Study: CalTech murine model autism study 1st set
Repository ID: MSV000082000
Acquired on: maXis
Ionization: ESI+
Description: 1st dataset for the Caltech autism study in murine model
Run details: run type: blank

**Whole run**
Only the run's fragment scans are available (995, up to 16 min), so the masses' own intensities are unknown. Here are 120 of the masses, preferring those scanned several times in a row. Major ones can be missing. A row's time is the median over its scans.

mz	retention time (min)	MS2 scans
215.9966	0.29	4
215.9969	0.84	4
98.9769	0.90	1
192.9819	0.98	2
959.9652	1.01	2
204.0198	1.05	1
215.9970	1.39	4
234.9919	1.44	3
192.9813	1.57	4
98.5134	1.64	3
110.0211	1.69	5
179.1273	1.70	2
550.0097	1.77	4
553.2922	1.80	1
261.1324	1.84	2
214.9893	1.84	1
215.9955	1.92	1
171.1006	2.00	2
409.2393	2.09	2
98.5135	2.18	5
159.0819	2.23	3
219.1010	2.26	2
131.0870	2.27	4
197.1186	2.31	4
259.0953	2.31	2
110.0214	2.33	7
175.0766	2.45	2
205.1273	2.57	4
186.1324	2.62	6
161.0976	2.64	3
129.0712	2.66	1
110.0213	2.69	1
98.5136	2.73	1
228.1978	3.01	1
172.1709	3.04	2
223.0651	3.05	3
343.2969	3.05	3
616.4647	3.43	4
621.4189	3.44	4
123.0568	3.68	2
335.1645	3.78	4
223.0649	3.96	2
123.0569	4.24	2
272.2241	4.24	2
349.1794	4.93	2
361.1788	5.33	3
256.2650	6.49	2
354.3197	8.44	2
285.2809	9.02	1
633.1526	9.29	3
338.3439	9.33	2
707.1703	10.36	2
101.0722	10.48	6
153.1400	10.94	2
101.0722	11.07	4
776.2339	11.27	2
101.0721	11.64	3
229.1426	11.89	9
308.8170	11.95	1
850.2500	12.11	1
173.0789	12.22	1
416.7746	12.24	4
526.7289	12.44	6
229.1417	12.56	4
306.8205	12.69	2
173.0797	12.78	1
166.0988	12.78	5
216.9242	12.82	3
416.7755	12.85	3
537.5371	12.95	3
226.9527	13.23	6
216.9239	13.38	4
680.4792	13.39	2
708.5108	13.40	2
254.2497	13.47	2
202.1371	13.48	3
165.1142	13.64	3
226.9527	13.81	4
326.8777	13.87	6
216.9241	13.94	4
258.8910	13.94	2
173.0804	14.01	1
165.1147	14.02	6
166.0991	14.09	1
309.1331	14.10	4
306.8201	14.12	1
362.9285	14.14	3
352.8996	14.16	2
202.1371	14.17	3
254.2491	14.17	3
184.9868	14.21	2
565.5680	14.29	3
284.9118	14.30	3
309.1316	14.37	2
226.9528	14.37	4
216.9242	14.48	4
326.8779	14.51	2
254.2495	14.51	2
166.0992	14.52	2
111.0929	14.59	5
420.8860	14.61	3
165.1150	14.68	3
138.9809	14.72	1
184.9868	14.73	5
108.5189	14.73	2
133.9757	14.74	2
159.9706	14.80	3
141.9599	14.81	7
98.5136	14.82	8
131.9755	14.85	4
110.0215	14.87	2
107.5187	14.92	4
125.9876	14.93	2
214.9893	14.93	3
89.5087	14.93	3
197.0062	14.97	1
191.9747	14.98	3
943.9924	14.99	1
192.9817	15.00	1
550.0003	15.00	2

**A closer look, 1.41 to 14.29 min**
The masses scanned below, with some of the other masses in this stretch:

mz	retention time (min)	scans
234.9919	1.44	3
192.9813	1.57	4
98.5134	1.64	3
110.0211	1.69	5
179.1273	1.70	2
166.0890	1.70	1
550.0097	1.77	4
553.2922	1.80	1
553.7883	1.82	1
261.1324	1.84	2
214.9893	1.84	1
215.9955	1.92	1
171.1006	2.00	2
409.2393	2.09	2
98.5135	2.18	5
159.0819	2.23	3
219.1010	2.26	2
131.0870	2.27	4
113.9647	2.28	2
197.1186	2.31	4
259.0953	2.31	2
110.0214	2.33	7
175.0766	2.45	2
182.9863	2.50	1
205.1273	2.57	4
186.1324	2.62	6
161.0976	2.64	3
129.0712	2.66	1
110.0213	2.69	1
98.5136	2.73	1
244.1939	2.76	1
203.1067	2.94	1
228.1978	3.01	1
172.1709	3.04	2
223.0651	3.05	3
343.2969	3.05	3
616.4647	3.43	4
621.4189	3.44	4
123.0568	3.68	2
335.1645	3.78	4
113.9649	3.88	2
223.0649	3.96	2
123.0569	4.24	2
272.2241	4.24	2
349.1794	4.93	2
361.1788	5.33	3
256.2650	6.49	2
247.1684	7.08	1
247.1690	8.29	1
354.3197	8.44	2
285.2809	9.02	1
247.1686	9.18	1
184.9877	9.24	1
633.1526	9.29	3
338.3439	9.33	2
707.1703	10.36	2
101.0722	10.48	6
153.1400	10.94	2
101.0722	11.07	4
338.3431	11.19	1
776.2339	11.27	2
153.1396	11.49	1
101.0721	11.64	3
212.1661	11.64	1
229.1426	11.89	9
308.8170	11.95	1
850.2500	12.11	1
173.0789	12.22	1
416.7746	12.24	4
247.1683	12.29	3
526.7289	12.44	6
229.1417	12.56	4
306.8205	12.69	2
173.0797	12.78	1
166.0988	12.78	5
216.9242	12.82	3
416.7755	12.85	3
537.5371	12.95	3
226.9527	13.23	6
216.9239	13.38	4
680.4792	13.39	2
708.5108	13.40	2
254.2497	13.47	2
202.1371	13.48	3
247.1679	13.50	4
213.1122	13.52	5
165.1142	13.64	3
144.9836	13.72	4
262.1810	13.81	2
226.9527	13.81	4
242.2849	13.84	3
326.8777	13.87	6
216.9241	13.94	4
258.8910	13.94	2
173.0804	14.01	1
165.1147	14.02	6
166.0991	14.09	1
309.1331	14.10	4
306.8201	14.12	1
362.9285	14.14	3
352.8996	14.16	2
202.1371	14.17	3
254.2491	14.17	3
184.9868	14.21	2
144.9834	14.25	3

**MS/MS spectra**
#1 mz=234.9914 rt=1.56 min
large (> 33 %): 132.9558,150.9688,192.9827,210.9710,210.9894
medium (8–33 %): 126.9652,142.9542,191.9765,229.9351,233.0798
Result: Tentative composition C9H9Cl2O3+. A better scan would help confirm this. Much of the strong signal is not assigned to this ion.

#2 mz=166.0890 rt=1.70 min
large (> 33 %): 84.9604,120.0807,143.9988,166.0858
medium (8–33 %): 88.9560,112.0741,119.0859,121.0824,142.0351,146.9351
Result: No confident formula. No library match.

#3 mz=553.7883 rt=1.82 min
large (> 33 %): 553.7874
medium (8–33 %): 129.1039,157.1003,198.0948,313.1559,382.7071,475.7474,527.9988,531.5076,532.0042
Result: No confident formula. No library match.

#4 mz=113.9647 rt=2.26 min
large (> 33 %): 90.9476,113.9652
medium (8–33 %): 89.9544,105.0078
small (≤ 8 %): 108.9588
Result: Likely iron adduct ion: FeC2H4NO+. A better scan would help confirm this. Estimated probability 0.94.

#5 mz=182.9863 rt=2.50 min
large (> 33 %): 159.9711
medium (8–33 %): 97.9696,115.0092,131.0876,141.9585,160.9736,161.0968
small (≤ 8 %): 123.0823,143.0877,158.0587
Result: Reads as inorganic or metal-containing ion. Estimated probability 0.80.

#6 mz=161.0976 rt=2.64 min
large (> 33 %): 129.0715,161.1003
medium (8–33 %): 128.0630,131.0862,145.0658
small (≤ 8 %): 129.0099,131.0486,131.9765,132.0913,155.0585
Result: Mass differences fit CH2O to 131.0862, CH4O to 129.0715. No confident formula. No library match.

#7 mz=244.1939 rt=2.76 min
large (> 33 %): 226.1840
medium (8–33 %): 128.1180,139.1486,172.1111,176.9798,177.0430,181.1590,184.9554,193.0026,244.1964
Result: Mass differences fit H2O to 226.1840. No confident formula. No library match.

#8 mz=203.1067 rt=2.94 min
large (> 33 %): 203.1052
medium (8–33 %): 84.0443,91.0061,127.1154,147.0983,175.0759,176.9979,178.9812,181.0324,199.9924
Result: Mass differences fit C2H4 to 175.0759. No confident formula. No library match.

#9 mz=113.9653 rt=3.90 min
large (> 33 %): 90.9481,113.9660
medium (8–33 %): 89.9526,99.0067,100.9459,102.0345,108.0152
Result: Reads as inorganic or metal-containing ion. Estimated probability 0.80.

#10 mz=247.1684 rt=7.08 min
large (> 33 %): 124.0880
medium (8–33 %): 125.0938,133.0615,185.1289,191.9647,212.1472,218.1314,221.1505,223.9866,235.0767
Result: Tentative composition C16H23O2+.

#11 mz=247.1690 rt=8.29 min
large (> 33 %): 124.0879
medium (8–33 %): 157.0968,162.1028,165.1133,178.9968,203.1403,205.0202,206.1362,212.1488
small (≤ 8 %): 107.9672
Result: Ion formula C16H23O2+; adduct and structure open. Estimated probability 0.92.

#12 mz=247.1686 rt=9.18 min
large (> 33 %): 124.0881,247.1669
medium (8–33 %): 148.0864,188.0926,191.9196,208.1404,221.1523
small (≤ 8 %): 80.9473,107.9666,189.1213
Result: Tentative composition C16H23O2+. Estimated probability 0.52.
Peak assignments: 247.1669: C16H23O2+ precursor; 221.1523: C14H21O2+

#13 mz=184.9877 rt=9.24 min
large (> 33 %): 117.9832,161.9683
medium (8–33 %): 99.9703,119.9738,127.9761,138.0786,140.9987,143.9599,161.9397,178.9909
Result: Reads as inorganic or metal-containing ion. Estimated probability 0.80.

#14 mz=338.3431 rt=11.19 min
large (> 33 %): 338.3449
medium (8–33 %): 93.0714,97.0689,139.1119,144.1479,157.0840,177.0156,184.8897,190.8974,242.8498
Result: No confident formula. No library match.

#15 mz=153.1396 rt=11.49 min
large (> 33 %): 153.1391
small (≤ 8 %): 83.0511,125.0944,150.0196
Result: Tentative composition C9H17N2+. A better scan would help confirm this.

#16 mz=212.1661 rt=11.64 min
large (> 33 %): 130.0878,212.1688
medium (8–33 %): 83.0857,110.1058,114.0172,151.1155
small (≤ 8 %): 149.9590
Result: No confident formula. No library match.

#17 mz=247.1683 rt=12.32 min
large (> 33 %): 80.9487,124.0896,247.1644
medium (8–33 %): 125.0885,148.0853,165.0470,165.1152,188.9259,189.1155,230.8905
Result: Tentative composition C12H19N6+. A better scan would help confirm this. Much of the strong signal is not assigned to this ion.

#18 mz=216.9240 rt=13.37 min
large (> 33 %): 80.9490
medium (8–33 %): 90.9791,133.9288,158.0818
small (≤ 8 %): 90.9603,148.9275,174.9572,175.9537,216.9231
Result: Likely salt cluster ion: C2H2O4ClNa4+. A better scan would help confirm this. Estimated probability 0.92.

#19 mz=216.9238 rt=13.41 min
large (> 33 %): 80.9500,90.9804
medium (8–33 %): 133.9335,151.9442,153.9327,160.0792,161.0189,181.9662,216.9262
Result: Likely salt cluster ion: C2O2ClF3Na3+. Estimated probability 0.97.

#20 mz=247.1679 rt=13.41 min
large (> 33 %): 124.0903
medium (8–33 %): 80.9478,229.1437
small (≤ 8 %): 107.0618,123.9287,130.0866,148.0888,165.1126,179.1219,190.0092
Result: Tentative composition C16H23O2+. A better scan would help confirm this. Much of the strong signal is not assigned to this ion.

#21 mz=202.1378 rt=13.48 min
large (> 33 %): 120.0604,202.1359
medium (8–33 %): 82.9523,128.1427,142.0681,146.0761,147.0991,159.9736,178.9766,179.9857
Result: Mass differences fit C4H8 to 146.0761. No confident formula. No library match.

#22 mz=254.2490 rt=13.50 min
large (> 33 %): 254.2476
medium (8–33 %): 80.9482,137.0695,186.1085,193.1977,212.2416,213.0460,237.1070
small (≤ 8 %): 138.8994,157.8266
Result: Tentative composition C16H32NO+. A better scan would help confirm this.

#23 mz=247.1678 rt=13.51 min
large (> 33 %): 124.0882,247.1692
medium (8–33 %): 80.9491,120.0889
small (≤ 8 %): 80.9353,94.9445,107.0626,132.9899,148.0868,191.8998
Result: Possibly a dimer of the ion at 124.0882. Ranked ion formulas (unconfirmed): C16H23O2+ 0.16. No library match.

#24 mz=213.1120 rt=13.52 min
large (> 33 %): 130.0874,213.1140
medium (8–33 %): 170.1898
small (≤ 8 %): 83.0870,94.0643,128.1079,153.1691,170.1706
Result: No confident formula. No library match.

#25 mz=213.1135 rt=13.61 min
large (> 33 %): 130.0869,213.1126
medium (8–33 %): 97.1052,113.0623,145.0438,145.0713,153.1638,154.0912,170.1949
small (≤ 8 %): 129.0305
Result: No confident formula. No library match.

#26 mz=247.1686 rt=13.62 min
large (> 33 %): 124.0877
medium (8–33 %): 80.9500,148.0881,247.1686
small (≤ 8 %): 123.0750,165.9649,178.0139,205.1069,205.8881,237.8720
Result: Tentative composition C16H23O2+. A better scan would help confirm this. Estimated probability 0.73.
Peak assignments: 247.1686: C16H23O2+ precursor; 148.0881: C10H12O+•

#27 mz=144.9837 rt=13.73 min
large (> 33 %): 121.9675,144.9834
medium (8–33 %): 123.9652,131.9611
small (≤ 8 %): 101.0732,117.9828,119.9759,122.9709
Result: Tentative composition C5H2N2NaS+. The call may need more than this one scan. Much of the strong signal is not assigned to this ion.

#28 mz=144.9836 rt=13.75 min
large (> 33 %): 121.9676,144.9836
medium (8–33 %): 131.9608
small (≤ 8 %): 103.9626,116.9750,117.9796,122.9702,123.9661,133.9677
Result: Tentative composition C5H2N2NaS+. The call may need more than this one scan. Much of the strong signal is not assigned to this ion.

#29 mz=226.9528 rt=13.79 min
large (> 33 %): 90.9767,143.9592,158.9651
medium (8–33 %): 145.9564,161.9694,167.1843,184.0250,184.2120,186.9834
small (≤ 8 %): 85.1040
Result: Reads as salt cluster ion. A better scan would help confirm this. Estimated probability 0.65.

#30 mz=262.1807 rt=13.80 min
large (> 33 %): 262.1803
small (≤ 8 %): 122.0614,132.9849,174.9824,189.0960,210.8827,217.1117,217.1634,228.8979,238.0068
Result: Tentative composition C16H24NO2+. A better scan would help confirm this.

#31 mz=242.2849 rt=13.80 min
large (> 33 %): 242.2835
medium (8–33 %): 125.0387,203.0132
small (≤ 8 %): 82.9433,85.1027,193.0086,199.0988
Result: Tentative composition C16H36N+.

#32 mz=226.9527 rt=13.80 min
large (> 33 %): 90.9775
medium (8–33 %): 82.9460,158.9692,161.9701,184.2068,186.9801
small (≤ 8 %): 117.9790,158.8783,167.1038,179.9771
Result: Reads as salt cluster ion. A better scan would help confirm this. Estimated probability 0.76.

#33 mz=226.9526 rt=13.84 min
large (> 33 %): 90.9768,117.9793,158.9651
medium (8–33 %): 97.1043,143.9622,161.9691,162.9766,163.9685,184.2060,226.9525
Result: Reads as salt cluster ion. Estimated probability 0.80.

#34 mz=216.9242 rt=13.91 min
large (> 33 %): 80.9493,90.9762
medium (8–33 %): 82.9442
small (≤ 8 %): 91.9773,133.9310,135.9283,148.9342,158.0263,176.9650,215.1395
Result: Likely salt cluster ion: C2O2ClF3Na3+. Estimated probability 0.97.

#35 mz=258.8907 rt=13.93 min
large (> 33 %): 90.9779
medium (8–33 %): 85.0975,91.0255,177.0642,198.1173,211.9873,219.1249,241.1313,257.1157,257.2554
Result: Likely salt cluster ion: CH5O4Cl2Na3K+. A better scan would help confirm this. Estimated probability 0.89.

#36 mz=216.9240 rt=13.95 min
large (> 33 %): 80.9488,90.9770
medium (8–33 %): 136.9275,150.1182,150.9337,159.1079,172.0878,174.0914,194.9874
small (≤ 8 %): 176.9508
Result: Likely salt cluster ion: C2O2ClF3Na3+. Estimated probability 0.97.

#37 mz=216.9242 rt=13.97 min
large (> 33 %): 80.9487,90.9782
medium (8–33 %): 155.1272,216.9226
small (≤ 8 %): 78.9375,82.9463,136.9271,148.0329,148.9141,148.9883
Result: Likely salt cluster ion: C2O2ClF3Na3+. Estimated probability 0.97.

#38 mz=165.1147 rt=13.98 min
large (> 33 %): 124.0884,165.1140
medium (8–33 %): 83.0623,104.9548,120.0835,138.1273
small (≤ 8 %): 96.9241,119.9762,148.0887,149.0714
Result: Mass differences fit NH3 to 148.0887. No confident formula. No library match.

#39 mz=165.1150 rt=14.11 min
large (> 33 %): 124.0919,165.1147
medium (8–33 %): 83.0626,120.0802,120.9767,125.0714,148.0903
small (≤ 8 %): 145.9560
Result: Possibly a dimer of the ion at 83.0626. No confident formula. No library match.

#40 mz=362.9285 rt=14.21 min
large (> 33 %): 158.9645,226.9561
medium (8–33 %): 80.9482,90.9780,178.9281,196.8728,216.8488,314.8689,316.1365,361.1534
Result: Reads as salt cluster ion. A better scan would help confirm this. Estimated probability 0.62.

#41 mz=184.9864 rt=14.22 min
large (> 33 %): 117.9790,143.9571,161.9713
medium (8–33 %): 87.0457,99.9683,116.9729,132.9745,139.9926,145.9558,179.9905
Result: Reads as inorganic or metal-containing ion. Estimated probability 0.80.

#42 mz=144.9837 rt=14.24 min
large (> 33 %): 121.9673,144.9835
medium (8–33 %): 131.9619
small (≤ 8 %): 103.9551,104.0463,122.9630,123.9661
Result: Tentative composition C5H2N2NaS+. The call may need more than this one scan. Much of the strong signal is not assigned to this ion.

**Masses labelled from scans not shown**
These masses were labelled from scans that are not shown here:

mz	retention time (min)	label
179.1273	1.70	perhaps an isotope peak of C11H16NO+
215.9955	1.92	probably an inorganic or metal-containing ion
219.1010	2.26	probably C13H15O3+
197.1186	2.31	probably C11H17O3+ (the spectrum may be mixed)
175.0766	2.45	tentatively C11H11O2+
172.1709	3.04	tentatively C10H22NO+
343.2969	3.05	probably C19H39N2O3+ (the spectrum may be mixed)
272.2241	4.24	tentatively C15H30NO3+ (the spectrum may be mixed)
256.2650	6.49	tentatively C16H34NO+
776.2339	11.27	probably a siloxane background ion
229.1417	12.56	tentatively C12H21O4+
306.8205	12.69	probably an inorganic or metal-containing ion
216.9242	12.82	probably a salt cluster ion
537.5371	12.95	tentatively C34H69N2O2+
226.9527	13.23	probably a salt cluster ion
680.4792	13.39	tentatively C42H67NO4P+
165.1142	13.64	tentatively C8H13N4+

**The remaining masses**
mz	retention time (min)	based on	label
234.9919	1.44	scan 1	tentatively C9H9Cl2O3+ (the spectrum may be mixed)
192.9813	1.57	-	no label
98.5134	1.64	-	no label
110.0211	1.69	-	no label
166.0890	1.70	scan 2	no label
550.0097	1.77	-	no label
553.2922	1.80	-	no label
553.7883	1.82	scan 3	no label
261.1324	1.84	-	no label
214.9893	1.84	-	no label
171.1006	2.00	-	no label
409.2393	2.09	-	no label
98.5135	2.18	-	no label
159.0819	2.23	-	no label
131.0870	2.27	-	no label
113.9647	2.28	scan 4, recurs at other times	probably an iron adduct ion (perhaps background, or a peak's tail)
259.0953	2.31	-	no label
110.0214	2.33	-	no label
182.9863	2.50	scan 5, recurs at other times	probably an inorganic or metal-containing ion (perhaps background, or a peak's tail)
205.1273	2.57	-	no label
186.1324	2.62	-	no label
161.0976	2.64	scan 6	no label
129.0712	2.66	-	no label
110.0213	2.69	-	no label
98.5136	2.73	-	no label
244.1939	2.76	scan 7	no label
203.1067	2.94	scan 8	no label
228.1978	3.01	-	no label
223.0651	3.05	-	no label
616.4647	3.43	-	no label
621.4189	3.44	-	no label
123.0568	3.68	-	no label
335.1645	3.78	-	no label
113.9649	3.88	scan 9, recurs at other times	probably an inorganic or metal-containing ion (perhaps background, or a peak's tail)
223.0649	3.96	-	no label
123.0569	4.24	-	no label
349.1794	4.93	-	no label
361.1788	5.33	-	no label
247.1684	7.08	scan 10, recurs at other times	tentatively C16H23O2+ (perhaps background, or a peak's tail)
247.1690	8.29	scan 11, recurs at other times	C16H23O2+ (perhaps background, or a peak's tail)
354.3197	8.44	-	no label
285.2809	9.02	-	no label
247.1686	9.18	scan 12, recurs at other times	tentatively C16H23O2+ (perhaps background, or a peak's tail)
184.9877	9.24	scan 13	probably an inorganic or metal-containing ion
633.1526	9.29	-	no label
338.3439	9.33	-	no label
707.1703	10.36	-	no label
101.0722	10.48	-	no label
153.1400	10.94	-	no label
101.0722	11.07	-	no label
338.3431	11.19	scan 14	no label
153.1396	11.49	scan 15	tentatively C9H17N2+
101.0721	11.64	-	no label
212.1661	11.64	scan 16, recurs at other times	no label (perhaps background, or a peak's tail)
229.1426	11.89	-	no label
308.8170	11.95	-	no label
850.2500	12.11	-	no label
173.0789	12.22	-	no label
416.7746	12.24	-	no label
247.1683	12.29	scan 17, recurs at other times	tentatively C12H19N6+ (the spectrum may be mixed) (perhaps background, or a peak's tail)
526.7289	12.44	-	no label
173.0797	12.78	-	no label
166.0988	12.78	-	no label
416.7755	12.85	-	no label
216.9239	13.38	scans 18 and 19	probably a salt cluster ion
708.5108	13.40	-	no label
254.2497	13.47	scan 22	tentatively C16H32NO+
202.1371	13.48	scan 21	no label
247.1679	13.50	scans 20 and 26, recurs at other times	tentatively C16H23O2+ (the spectrum may be mixed) (perhaps background, or a peak's tail)
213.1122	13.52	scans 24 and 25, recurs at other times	no label (perhaps background, or a peak's tail)
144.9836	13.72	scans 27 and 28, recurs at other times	tentatively C5H2N2NaS+ (the spectrum may be mixed) (perhaps background, or a peak's tail)
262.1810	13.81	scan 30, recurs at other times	tentatively C16H24NO2+ (perhaps background, or a peak's tail)
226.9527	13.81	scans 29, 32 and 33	probably a salt cluster ion
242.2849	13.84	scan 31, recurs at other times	tentatively C16H36N+ (perhaps background, or a peak's tail)
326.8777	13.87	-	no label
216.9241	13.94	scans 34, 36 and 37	probably a salt cluster ion
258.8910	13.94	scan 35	probably a salt cluster ion
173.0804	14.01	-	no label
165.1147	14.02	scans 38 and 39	no label
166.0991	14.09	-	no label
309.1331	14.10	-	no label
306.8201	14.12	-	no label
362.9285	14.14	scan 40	probably a salt cluster ion
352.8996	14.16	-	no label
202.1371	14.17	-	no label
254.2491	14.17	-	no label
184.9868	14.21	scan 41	probably an inorganic or metal-containing ion
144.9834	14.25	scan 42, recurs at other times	tentatively C5H2N2NaS+ (the spectrum may be mixed) (perhaps background, or a peak's tail)